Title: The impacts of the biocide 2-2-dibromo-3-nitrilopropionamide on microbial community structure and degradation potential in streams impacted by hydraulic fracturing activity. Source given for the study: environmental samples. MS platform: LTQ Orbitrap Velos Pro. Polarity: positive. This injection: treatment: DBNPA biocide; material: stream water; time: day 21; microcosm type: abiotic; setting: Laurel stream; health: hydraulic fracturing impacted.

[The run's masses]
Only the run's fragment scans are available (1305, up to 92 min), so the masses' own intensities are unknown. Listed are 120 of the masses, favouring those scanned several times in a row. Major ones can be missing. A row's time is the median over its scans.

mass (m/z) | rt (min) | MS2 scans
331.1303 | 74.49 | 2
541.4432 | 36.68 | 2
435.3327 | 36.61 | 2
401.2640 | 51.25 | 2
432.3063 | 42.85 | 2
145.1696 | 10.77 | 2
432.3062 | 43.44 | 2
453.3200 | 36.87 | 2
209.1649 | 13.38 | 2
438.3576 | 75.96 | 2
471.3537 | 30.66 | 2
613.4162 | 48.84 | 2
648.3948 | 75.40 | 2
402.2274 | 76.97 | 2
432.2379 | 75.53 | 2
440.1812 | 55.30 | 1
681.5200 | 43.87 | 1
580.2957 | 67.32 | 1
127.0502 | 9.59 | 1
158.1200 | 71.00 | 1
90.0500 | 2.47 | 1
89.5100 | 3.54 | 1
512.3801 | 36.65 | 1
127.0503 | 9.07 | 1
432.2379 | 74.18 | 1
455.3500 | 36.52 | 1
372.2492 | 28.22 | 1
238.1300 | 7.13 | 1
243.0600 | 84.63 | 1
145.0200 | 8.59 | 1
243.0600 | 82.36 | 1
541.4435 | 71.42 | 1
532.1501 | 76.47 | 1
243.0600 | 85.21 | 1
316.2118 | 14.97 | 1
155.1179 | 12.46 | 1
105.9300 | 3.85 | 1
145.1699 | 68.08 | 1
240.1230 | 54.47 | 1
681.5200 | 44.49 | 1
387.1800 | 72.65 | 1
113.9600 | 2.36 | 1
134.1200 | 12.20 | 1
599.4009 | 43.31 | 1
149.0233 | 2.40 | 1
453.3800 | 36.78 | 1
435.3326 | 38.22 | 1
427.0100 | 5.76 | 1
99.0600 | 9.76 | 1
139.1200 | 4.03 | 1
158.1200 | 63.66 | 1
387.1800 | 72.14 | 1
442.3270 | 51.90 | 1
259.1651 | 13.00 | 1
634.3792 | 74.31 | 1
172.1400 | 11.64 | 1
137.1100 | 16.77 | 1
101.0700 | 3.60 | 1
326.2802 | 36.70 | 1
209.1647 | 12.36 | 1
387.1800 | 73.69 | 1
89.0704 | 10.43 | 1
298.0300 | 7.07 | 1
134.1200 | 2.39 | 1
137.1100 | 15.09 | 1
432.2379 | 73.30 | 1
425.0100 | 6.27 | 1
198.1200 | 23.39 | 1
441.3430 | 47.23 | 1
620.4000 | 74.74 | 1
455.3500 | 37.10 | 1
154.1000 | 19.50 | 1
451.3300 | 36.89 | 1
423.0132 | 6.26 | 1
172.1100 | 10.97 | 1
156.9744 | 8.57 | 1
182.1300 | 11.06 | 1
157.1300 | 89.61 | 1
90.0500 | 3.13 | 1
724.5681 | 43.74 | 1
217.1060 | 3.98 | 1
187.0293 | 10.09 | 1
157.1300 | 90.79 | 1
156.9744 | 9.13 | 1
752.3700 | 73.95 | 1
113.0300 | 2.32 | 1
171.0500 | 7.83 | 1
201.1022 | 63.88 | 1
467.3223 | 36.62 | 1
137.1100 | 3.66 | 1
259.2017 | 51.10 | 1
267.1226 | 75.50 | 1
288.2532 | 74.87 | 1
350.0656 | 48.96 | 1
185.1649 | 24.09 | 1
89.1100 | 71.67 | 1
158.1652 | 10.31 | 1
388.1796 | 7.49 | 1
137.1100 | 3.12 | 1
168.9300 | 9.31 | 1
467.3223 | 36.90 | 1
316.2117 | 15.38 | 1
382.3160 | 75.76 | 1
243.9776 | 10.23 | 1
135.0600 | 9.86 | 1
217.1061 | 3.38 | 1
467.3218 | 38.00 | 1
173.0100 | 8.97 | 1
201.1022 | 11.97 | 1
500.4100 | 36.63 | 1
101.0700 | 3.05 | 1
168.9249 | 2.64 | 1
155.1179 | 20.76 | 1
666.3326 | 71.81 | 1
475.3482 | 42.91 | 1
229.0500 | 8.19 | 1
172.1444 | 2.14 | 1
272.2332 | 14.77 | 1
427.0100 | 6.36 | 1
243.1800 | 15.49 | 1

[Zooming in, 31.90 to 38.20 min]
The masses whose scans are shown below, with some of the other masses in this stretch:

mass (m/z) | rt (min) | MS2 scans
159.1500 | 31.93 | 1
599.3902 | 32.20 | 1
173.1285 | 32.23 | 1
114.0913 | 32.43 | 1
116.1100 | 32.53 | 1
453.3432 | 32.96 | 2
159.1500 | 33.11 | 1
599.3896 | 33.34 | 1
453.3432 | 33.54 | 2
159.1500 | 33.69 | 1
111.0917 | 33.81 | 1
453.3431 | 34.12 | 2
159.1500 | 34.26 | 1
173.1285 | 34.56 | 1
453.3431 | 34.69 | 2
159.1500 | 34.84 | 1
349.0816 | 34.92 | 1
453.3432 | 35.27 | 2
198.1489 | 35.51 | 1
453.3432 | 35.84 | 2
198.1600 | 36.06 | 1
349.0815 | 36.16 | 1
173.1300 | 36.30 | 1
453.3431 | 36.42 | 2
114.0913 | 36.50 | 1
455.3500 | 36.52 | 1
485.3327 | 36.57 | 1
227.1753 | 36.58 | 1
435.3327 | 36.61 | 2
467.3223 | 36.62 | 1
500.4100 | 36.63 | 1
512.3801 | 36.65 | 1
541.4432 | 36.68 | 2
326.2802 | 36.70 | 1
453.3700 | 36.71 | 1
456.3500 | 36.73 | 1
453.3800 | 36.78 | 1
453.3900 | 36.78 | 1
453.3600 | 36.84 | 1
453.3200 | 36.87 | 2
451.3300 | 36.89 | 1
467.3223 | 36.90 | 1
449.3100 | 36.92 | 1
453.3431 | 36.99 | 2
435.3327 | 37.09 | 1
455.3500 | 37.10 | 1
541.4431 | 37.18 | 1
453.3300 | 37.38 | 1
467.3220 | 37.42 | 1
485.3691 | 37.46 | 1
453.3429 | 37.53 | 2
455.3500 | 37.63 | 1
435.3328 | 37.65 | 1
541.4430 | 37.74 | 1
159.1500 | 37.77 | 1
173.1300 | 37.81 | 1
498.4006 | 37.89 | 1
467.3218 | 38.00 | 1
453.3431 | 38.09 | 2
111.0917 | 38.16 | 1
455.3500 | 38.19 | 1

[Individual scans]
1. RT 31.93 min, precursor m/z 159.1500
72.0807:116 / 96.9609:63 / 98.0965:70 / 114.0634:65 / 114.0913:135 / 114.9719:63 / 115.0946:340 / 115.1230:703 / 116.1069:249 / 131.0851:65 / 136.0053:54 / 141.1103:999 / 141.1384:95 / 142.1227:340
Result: Ion formula probably C8H19N2O+. The call may need more than this one scan.
Peak assignments: m/z 72.0807 C4H10N+ (loss of C4H9NO) | m/z 98.0965 C6H12N+ (loss of C2H7NO) | m/z 114.0913 C6H12NO+ (loss of C2H7N) | m/z 115.1230 C6H15N2+ (loss of C2H4O) | m/z 116.1069 C6H14NO+ (loss of C2H5N) | m/z 141.1384 C8H17N2+ (loss of H2O) | m/z 142.1227 C8H16NO+ (loss of NH3)

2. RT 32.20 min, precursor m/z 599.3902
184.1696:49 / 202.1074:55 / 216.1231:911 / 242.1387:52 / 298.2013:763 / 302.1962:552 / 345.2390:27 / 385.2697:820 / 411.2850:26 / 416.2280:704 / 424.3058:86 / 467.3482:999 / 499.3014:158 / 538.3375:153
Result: Tentative formulas, best first: C31H55N2O9+, score 0.37. Precursor loses C5H8O4 to 467.3482.

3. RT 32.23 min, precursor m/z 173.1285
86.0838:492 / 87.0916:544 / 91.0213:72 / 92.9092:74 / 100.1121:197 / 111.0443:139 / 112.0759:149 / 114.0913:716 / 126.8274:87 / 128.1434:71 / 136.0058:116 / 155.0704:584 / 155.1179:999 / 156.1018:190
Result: Ion C8H17N2O2+, likely [M+H]+ of C8H16N2O2; structure open.
Peak assignments: m/z 87.0916 C4H11N2+ (loss of C4H6O2) | m/z 100.1121 C6H14N+ (loss of C2H3NO2) | m/z 112.0759 C6H10NO+ (loss of C2H7NO) | m/z 114.0913 C6H12NO+ (loss of C2H5NO) | m/z 155.1179 C8H15N2O+ (loss of H2O) | m/z 156.1018 C8H14NO2+ (loss of NH3)

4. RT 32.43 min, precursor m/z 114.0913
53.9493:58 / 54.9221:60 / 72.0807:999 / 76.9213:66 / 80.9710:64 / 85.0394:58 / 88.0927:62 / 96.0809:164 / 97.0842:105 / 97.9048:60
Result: Ion formula probably C6H12NO+. May be an in-source fragment.
Peak assignments: m/z 72.0807 C4H10N+ (loss of C2H2O) | m/z 96.0809 C6H10N+ (loss of H2O)

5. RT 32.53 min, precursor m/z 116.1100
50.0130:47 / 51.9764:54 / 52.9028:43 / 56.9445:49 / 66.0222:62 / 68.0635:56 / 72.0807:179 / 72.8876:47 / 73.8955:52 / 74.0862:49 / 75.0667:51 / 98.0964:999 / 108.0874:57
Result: Not annotated.

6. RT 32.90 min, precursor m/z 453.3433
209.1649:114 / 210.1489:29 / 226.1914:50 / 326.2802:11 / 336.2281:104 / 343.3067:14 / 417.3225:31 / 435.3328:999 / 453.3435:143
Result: Tentatively O=C1CCCCC(=O)NCCCCCCNC(=O)CCCCC(=O)NCCCCCCN1 (C24H44N4O4, [M+H]+). Class: Lactams.
Candidates for C24H44N4O4 [M+H]+, with the chance of each: 0.64 O=C1CCCCC(=O)NCCCCCCNC(=O)CCCCC(=O)NCCCCCCN1 | 0.08 O=C1CCCCCNC(=O)CCCCCNC(=O)CCCCCNC(=O)CCCCCN1 | 0.28 other
Peak assignments: m/z 209.1649 C12H21N2O+ | m/z 226.1914 C12H24N3O+ | m/z 336.2281 C18H30N3O3+ | m/z 435.3328 C24H43N4O3+ (loss of H2O) | m/z 453.3435 C24H45N4O4+ precursor

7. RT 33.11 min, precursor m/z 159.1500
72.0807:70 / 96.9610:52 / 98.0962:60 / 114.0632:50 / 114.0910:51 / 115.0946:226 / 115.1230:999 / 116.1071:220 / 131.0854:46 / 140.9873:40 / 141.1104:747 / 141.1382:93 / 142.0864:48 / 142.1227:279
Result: Ion formula probably C8H19N2O+. The call may need more than this one scan.
Peak assignments: m/z 72.0807 C4H10N+ (loss of C4H9NO) | m/z 98.0962 C6H12N+ (loss of C2H7NO) | m/z 114.0910 C6H12NO+ (loss of C2H7N) | m/z 115.1230 C6H15N2+ (loss of C2H4O) | m/z 116.1071 C6H14NO+ (loss of C2H5N) | m/z 141.1382 C8H17N2+ (loss of H2O) | m/z 142.1227 C8H16NO+ (loss of NH3)

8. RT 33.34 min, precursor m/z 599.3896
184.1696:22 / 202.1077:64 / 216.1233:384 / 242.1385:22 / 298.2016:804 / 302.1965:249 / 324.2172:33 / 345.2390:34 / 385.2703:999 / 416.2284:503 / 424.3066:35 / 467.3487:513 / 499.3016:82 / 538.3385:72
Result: Tentative formulas, best first: C31H55N2O9+, score 0.40. Precursor loses C5H8O4 to 467.3487.

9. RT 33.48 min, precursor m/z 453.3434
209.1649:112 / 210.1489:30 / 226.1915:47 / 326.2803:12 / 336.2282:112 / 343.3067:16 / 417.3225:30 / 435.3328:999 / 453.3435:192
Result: Tentatively O=C1CCCCC(=O)NCCCCCCNC(=O)CCCCC(=O)NCCCCCCN1 (C24H44N4O4, [M+H]+). Class: Lactams.
Candidates for C24H44N4O4 [M+H]+, with the chance of each: 0.64 O=C1CCCCC(=O)NCCCCCCNC(=O)CCCCC(=O)NCCCCCCN1 | 0.08 O=C1CCCCCNC(=O)CCCCCNC(=O)CCCCCNC(=O)CCCCCN1 | 0.28 other
Peak assignments: m/z 209.1649 C12H21N2O+ | m/z 226.1915 C12H24N3O+ | m/z 336.2282 C18H30N3O3+ | m/z 435.3328 C24H43N4O3+ (loss of H2O) | m/z 453.3435 C24H45N4O4+ precursor

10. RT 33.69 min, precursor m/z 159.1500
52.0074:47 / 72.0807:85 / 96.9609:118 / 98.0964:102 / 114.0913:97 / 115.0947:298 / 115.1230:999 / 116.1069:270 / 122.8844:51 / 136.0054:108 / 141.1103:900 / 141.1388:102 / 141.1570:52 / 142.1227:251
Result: Ion formula probably C8H19N2O+. The call may need more than this one scan.
Peak assignments: m/z 72.0807 C4H10N+ (loss of C4H9NO) | m/z 98.0964 C6H12N+ (loss of C2H7NO) | m/z 114.0913 C6H12NO+ (loss of C2H7N) | m/z 115.1230 C6H15N2+ (loss of C2H4O) | m/z 116.1069 C6H14NO+ (loss of C2H5N) | m/z 141.1388 C8H17N2+ (loss of H2O) | m/z 142.1227 C8H16NO+ (loss of NH3)

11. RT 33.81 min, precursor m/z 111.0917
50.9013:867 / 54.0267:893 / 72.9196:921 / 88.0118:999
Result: Ion formula probably C6H11N2+. Some main peaks are unassigned, so the spectrum may be mixed.

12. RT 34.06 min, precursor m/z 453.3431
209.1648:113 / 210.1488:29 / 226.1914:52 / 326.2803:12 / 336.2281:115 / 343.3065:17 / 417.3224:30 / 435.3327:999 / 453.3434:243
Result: Tentatively O=C1CCCCC(=O)NCCCCCCNC(=O)CCCCC(=O)NCCCCCCN1 (C24H44N4O4, [M+H]+).
Candidates for C24H44N4O4 [M+H]+, with the chance of each: 0.64 O=C1CCCCC(=O)NCCCCCCNC(=O)CCCCC(=O)NCCCCCCN1 | 0.08 O=C1CCCCCNC(=O)CCCCCNC(=O)CCCCCNC(=O)CCCCCN1 | 0.28 other
Peak assignments: m/z 209.1648 C12H21N2O+ | m/z 226.1914 C12H24N3O+ | m/z 336.2281 C18H30N3O3+ | m/z 435.3327 C24H43N4O3+ (loss of H2O) | m/z 453.3434 C24H45N4O4+ precursor

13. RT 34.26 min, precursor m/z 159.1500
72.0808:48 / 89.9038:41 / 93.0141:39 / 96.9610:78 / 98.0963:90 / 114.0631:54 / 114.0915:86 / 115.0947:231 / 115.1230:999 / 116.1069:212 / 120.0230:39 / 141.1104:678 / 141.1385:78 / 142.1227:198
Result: Ion formula probably C8H19N2O+. The call may need more than this one scan.
Peak assignments: m/z 72.0808 C4H10N+ (loss of C4H9NO) | m/z 98.0963 C6H12N+ (loss of C2H7NO) | m/z 114.0915 C6H12NO+ (loss of C2H7N) | m/z 115.1230 C6H15N2+ (loss of C2H4O) | m/z 116.1069 C6H14NO+ (loss of C2H5N) | m/z 141.1385 C8H17N2+ (loss of H2O) | m/z 142.1227 C8H16NO+ (loss of NH3)

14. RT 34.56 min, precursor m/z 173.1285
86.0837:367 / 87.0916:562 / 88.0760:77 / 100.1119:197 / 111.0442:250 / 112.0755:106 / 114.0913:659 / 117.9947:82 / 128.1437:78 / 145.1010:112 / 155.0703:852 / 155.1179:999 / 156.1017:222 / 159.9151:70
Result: Ion C8H17N2O2+, likely [M+H]+ of C8H16N2O2; structure open.
Peak assignments: m/z 87.0916 C4H11N2+ (loss of C4H6O2) | m/z 88.0760 C4H10NO+ (loss of C4H7NO) | m/z 100.1119 C6H14N+ (loss of C2H3NO2) | m/z 112.0755 C6H10NO+ (loss of C2H7NO) | m/z 114.0913 C6H12NO+ (loss of C2H5NO) | m/z 155.1179 C8H15N2O+ (loss of H2O) | m/z 156.1017 C8H14NO2+ (loss of NH3)

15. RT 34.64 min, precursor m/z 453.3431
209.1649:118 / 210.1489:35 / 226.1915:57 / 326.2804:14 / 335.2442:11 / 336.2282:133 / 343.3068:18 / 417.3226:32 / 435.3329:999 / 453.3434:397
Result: Tentatively O=C1CCCCC(=O)NCCCCCCNC(=O)CCCCC(=O)NCCCCCCN1 (C24H44N4O4, [M+H]+). Class: Lactams.
Candidates for C24H44N4O4 [M+H]+, with the chance of each: 0.64 O=C1CCCCC(=O)NCCCCCCNC(=O)CCCCC(=O)NCCCCCCN1 | 0.08 O=C1CCCCCNC(=O)CCCCCNC(=O)CCCCCNC(=O)CCCCCN1 | 0.28 other
Peak assignments: m/z 209.1649 C12H21N2O+ | m/z 226.1915 C12H24N3O+ | m/z 336.2282 C18H30N3O3+ | m/z 435.3329 C24H43N4O3+ (loss of H2O) | m/z 453.3434 C24H45N4O4+ precursor

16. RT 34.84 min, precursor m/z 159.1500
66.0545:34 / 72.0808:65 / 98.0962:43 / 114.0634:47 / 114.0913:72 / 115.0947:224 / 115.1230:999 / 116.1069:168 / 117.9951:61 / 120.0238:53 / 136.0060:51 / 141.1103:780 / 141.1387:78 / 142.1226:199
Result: Ion formula probably C8H19N2O+. The call may need more than this one scan.
Peak assignments: m/z 72.0808 C4H10N+ (loss of C4H9NO) | m/z 98.0962 C6H12N+ (loss of C2H7NO) | m/z 114.0913 C6H12NO+ (loss of C2H7N) | m/z 115.1230 C6H15N2+ (loss of C2H4O) | m/z 116.1069 C6H14NO+ (loss of C2H5N) | m/z 141.1387 C8H17N2+ (loss of H2O) | m/z 142.1226 C8H16NO+ (loss of NH3)

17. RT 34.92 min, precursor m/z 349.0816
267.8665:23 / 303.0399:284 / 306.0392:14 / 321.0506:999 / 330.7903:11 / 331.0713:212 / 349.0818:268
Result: Tentative formulas, best first: C19H13N2O5+, score 0.72; C17H18O6P+, score 0.13; C11H17N4O7S+, score 0.09. If right, neutral C19H12N2O5, [M+H]+. Under C19H13N2O5+: fragments: 331.0713 C19H11N2O4+, 321.0506 C17H9N2O5+. Precursor loses H2O to 331.0713, C2H4 to 321.0506, C2H6O to 303.0399.

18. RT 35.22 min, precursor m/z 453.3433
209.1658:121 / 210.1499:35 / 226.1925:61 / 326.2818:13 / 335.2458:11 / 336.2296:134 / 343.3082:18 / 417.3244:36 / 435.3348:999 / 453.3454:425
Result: Tentatively O=C1CCCCC(=O)NCCCCCCNC(=O)CCCCC(=O)NCCCCCCN1 (C24H44N4O4, [M+H]+). Class: Lactams.
Candidates for C24H44N4O4 [M+H]+, with the chance of each: 0.64 O=C1CCCCC(=O)NCCCCCCNC(=O)CCCCC(=O)NCCCCCCN1 | 0.08 O=C1CCCCCNC(=O)CCCCCNC(=O)CCCCCNC(=O)CCCCCN1 | 0.28 other
Peak assignments: m/z 209.1658 C12H21N2O+ | m/z 435.3348 C24H43N4O3+ (loss of H2O) | m/z 453.3454 C24H45N4O4+ precursor

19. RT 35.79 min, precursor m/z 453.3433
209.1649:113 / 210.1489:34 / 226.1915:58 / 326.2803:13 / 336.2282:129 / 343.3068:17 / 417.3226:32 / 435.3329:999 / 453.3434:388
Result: Tentatively O=C1CCCCC(=O)NCCCCCCNC(=O)CCCCC(=O)NCCCCCCN1 (C24H44N4O4, [M+H]+). Class: Lactams.
Candidates for C24H44N4O4 [M+H]+, with the chance of each: 0.64 O=C1CCCCC(=O)NCCCCCCNC(=O)CCCCC(=O)NCCCCCCN1 | 0.08 O=C1CCCCCNC(=O)CCCCCNC(=O)CCCCCNC(=O)CCCCCN1 | 0.28 other
Peak assignments: m/z 209.1649 C12H21N2O+ | m/z 226.1915 C12H24N3O+ | m/z 336.2282 C18H30N3O3+ | m/z 435.3329 C24H43N4O3+ (loss of H2O) | m/z 453.3434 C24H45N4O4+ precursor

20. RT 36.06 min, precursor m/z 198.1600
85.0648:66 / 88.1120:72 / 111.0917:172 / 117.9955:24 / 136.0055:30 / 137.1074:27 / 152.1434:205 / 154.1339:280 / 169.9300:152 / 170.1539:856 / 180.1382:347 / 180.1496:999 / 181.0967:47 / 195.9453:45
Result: The ion is C10H20N3O+.

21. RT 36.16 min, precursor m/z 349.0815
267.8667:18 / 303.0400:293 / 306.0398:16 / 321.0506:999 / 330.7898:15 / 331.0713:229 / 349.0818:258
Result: Tentative formulas, best first: C19H13N2O5+, score 0.75. If right, neutral C19H12N2O5, [M+H]+. Under C19H13N2O5+: fragments: 331.0713 C19H11N2O4+, 321.0506 C17H9N2O5+. Precursor loses H2O to 331.0713, C2H4 to 321.0506, C2H6O to 303.0400.

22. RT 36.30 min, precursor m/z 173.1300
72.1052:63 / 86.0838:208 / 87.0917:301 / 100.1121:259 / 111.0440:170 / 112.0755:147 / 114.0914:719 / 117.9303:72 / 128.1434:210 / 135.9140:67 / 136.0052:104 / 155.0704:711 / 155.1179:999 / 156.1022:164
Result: Fragments with one fitting formula: 100.1121 C6H14N+, 87.0917 C4H11N2+.

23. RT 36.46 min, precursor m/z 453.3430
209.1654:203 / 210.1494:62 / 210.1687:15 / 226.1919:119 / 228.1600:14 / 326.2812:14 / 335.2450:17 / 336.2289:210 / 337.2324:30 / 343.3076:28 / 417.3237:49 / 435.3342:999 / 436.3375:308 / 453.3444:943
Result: Tentatively O=C1CCCCC(=O)NCCCCCCNC(=O)CCCCC(=O)NCCCCCCN1 (C24H44N4O4, [M+H]+). Class: Lactams.
Candidates for C24H44N4O4 [M+H]+, with the chance of each: 0.65 O=C1CCCCC(=O)NCCCCCCNC(=O)CCCCC(=O)NCCCCCCN1 | 0.08 O=C1CCCCCNC(=O)CCCCCNC(=O)CCCCCNC(=O)CCCCCN1 | 0.27 other
Peak assignments: m/z 209.1654 C12H21N2O+ | m/z 210.1494 C12H20NO2+ | m/z 226.1919 C12H24N3O+ | m/z 336.2289 C18H30N3O3+ | m/z 417.3237 C24H41N4O2+ (loss of 2 H2O) | m/z 435.3342 C24H43N4O3+ (loss of H2O) | m/z 453.3444 C24H45N4O4+ precursor

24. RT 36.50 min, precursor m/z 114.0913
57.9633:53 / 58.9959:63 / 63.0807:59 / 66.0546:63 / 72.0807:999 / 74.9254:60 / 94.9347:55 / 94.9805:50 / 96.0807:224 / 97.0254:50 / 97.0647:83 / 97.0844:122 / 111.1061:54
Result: Ion formula probably C6H12NO+. The call may need more than this one scan.
Peak assignments: m/z 72.0807 C4H10N+ (loss of C2H2O) | m/z 96.0807 C6H10N+ (loss of H2O) | m/z 97.0647 C6H9O+ (loss of NH3)

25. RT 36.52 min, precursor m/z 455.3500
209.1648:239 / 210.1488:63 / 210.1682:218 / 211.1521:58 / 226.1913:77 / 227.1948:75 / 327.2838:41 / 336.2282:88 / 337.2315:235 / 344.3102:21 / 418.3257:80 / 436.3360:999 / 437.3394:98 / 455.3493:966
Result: Ion formula probably C24H45N4O4+. The selected precursor is its M+2 isotope peak.

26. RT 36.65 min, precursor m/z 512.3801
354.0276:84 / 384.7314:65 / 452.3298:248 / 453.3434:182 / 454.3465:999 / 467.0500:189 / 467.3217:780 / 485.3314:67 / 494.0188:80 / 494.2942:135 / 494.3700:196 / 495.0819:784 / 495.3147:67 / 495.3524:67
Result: Precursor loses H2O to 494.3700, C2H7N to 467.3217.

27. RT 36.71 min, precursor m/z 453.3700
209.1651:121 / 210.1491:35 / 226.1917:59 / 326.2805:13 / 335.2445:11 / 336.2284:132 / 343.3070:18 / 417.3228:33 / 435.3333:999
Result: Tentative formulas, best first: C26H49N2O4+, score 0.17.

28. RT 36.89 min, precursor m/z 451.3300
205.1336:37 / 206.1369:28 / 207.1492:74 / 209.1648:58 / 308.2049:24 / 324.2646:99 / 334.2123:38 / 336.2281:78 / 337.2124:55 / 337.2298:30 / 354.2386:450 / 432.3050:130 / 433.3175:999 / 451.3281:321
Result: Ion formula probably C24H43N4O4+.
Candidates for C24H42N4O4 [M+H]+, with the chance of each: 0.12 O=C1CCCCC(=O)NCCCCCCNC(=O)CCCCC(=O)NCCCCC=CN1 (in silico) | 0.88 other
Peak assignments: m/z 207.1492 C12H19N2O+ | m/z 209.1648 C12H21N2O+ | m/z 324.2646 C18H34N3O2+ | m/z 336.2281 C18H30N3O3+ | m/z 337.2124 C18H29N2O4+ | m/z 354.2386 C18H32N3O4+ (loss of C6H11N) | m/z 433.3175 C24H41N4O3+ (loss of H2O) | m/z 451.3281 C24H43N4O4+ precursor

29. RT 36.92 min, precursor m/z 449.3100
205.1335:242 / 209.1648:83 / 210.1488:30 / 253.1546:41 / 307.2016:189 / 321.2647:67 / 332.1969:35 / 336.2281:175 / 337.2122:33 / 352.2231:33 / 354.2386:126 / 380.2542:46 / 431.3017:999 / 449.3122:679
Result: Ion formula probably C24H41N4O4+.
Peak assignments: m/z 205.1335 C12H17N2O+ | m/z 209.1648 C12H21N2O+ | m/z 253.1546 C13H21N2O3+ | m/z 307.2016 C17H27N2O3+ | m/z 321.2647 C18H33N4O+ | m/z 336.2281 C18H30N3O3+ | m/z 354.2386 C18H32N3O4+ (loss of C6H9N) | m/z 380.2542 C20H34N3O4+ (loss of C4H7N) | m/z 431.3017 C24H39N4O3+ (loss of H2O) | m/z 449.3122 C24H41N4O4+ precursor

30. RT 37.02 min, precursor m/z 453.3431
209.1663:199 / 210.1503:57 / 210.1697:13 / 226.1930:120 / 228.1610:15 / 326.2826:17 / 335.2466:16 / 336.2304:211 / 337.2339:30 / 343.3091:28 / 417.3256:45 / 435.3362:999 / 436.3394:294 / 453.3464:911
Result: The ion is C24H45N4O4+.

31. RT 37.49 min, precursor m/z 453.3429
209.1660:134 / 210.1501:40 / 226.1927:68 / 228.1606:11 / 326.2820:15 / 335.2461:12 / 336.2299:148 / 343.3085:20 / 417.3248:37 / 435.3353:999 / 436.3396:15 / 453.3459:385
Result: Tentatively O=C1CCCCC(=O)NCCCCCCNC(=O)CCCCC(=O)NCCCCCCN1 (C24H44N4O4, [M+H]+). Class: Lactams.
Candidates for C24H44N4O4 [M+H]+, with the chance of each: 0.65 O=C1CCCCC(=O)NCCCCCCNC(=O)CCCCC(=O)NCCCCCCN1 | 0.08 O=C1CCCCCNC(=O)CCCCCNC(=O)CCCCCNC(=O)CCCCCN1 | 0.27 other
Peak assignments: m/z 209.1660 C12H21N2O+ | m/z 435.3353 C24H43N4O3+ (loss of H2O) | m/z 453.3459 C24H45N4O4+ precursor

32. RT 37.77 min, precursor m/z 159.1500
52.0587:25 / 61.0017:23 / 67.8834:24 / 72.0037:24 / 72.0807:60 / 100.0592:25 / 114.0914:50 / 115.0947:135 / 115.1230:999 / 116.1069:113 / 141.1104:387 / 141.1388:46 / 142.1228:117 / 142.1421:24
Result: Ion C8H19N2O+, likely [M+H]+ of C8H18N2O; structure open.
Peak assignments: m/z 72.0807 C4H10N+ (loss of C4H9NO) | m/z 114.0914 C6H12NO+ (loss of C2H7N) | m/z 115.1230 C6H15N2+ (loss of C2H4O) | m/z 116.1069 C6H14NO+ (loss of C2H5N) | m/z 141.1388 C8H17N2+ (loss of H2O) | m/z 142.1228 C8H16NO+ (loss of NH3)

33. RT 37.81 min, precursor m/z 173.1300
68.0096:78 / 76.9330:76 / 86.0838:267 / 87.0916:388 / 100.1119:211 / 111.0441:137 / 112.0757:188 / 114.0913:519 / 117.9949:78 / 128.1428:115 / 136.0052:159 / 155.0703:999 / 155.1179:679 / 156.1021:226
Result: Fragments with one fitting formula: 100.1119 C6H14N+, 87.0916 C4H11N2+.

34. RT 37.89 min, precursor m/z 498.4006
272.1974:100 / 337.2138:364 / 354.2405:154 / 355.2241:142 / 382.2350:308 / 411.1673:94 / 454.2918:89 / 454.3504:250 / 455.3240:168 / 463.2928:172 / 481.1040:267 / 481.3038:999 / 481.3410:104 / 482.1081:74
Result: Ion formula probably C26H52N5O4+. This scan alone may not settle the call. Some main peaks are unassigned, so the spectrum may be mixed.

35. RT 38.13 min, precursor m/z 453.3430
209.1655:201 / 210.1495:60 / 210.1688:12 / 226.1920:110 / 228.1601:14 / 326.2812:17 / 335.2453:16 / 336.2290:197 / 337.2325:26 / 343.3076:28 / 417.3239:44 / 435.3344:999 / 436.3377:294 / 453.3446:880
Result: Tentatively O=C1CCCCC(=O)NCCCCCCNC(=O)CCCCC(=O)NCCCCCCN1 (C24H44N4O4, [M+H]+). Class: Lactams.
Candidates for C24H44N4O4 [M+H]+, with the chance of each: 0.65 O=C1CCCCC(=O)NCCCCCCNC(=O)CCCCC(=O)NCCCCCCN1 | 0.08 O=C1CCCCCNC(=O)CCCCCNC(=O)CCCCCNC(=O)CCCCCN1 | 0.27 other
Peak assignments: m/z 209.1655 C12H21N2O+ | m/z 210.1495 C12H20NO2+ | m/z 226.1920 C12H24N3O+ | m/z 336.2290 C18H30N3O3+ | m/z 417.3239 C24H41N4O2+ (loss of 2 H2O) | m/z 435.3344 C24H43N4O3+ (loss of H2O) | m/z 453.3446 C24H45N4O4+ precursor

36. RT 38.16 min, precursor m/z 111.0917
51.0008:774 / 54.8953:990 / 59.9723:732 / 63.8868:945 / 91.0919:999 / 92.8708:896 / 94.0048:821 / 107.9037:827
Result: Ion formula probably C6H11N2+. Some main peaks are unassigned, so the spectrum may be mixed.

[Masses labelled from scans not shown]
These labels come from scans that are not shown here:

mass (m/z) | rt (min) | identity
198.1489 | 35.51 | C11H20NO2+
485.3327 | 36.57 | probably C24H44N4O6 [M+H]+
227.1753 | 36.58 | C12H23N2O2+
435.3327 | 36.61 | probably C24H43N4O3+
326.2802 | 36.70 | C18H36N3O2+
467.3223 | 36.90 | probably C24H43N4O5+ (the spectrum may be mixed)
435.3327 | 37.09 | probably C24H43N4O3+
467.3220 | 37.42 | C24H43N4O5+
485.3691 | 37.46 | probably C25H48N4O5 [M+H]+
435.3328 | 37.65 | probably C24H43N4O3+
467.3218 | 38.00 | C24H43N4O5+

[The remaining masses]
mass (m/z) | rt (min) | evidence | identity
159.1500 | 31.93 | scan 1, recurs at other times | tentatively C8H19N2O+ (perhaps background, or a peak's tail)
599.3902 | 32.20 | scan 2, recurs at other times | unknown (perhaps background, or a peak's tail)
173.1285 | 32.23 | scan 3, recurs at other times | probably C8H16N2O2 [M+H]+ (perhaps background, or a peak's tail)
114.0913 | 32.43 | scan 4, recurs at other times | tentatively C6H12NO+ (perhaps background, or a peak's tail)
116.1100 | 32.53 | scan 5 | unknown
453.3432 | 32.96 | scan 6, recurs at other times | tentatively O=C1CCCCC(=O)NCCCCCCNC(=O)CCCCC(=O)NCCCCCCN1, C24H44N4O4 [M+H]+, usually a lab contaminant (perhaps background, or a peak's tail)
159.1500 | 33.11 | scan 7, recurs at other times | tentatively C8H19N2O+ (perhaps background, or a peak's tail)
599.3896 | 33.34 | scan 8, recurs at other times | unknown (perhaps background, or a peak's tail)
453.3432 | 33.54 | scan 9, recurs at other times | tentatively O=C1CCCCC(=O)NCCCCCCNC(=O)CCCCC(=O)NCCCCCCN1, C24H44N4O4 [M+H]+, usually a lab contaminant (perhaps background, or a peak's tail)
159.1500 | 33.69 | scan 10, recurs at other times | tentatively C8H19N2O+ (perhaps background, or a peak's tail)
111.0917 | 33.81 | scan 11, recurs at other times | tentatively C6H11N2+ (the spectrum may be mixed) (perhaps background, or a peak's tail)
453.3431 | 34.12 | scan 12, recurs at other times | tentatively O=C1CCCCC(=O)NCCCCCCNC(=O)CCCCC(=O)NCCCCCCN1, C24H44N4O4 [M+H]+, usually a lab contaminant (perhaps background, or a peak's tail)
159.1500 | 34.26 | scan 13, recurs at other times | tentatively C8H19N2O+ (perhaps background, or a peak's tail)
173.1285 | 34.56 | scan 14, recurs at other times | probably C8H16N2O2 [M+H]+ (perhaps background, or a peak's tail)
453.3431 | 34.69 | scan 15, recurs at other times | tentatively O=C1CCCCC(=O)NCCCCCCNC(=O)CCCCC(=O)NCCCCCCN1, C24H44N4O4 [M+H]+, usually a lab contaminant (perhaps background, or a peak's tail)
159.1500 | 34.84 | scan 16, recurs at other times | tentatively C8H19N2O+ (perhaps background, or a peak's tail)
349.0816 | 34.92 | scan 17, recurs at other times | unknown (perhaps background, or a peak's tail)
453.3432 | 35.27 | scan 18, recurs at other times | tentatively O=C1CCCCC(=O)NCCCCCCNC(=O)CCCCC(=O)NCCCCCCN1, C24H44N4O4 [M+H]+, usually a lab contaminant (perhaps background, or a peak's tail)
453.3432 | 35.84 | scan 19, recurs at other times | tentatively O=C1CCCCC(=O)NCCCCCCNC(=O)CCCCC(=O)NCCCCCCN1, C24H44N4O4 [M+H]+, usually a lab contaminant (perhaps background, or a peak's tail)
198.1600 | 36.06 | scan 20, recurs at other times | probably C10H20N3O+ (perhaps background, or a peak's tail)
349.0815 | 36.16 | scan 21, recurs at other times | unknown (perhaps background, or a peak's tail)
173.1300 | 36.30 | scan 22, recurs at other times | unknown (perhaps background, or a peak's tail)
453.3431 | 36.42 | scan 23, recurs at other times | tentatively O=C1CCCCC(=O)NCCCCCCNC(=O)CCCCC(=O)NCCCCCCN1, C24H44N4O4 [M+H]+, usually a lab contaminant (perhaps background, or a peak's tail)
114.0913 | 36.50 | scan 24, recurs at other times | tentatively C6H12NO+ (perhaps background, or a peak's tail)
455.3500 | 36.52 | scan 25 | perhaps an isotope peak of C24H45N4O4+
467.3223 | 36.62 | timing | probably [M+H-H2O]+ of the molecule that gives 485.3327 (C24H44N4O6)
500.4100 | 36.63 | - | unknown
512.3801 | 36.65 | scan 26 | unknown
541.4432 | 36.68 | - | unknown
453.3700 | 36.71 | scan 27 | unknown
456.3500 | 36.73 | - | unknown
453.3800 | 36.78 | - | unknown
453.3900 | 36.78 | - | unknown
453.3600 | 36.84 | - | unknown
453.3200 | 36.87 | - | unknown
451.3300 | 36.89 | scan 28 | tentatively C24H43N4O4+
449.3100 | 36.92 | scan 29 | tentatively C24H41N4O4+
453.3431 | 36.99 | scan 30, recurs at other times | probably C24H45N4O4+ (perhaps background, or a peak's tail)
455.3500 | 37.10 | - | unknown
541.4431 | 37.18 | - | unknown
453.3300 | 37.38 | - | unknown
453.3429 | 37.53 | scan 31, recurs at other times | tentatively O=C1CCCCC(=O)NCCCCCCNC(=O)CCCCC(=O)NCCCCCCN1, C24H44N4O4 [M+H]+, usually a lab contaminant (perhaps background, or a peak's tail)
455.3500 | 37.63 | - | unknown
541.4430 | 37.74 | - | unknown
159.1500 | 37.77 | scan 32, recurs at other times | probably C8H18N2O [M+H]+ (perhaps background, or a peak's tail)
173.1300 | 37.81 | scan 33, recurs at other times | unknown (perhaps background, or a peak's tail)
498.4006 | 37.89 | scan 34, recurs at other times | tentatively C26H52N5O4+ (the spectrum may be mixed) (perhaps background, or a peak's tail)
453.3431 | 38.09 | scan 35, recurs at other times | tentatively O=C1CCCCC(=O)NCCCCCCNC(=O)CCCCC(=O)NCCCCCCN1, C24H44N4O4 [M+H]+, usually a lab contaminant (perhaps background, or a peak's tail)
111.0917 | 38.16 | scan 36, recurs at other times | tentatively C6H11N2+ (the spectrum may be mixed) (perhaps background, or a peak's tail)
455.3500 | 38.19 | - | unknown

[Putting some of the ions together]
- At 36.57 min, 2 masses probably come from one molecule, C24H44N4O6: 485.3327 [M+H]+ and 467.3223 [M+H-H2O]+.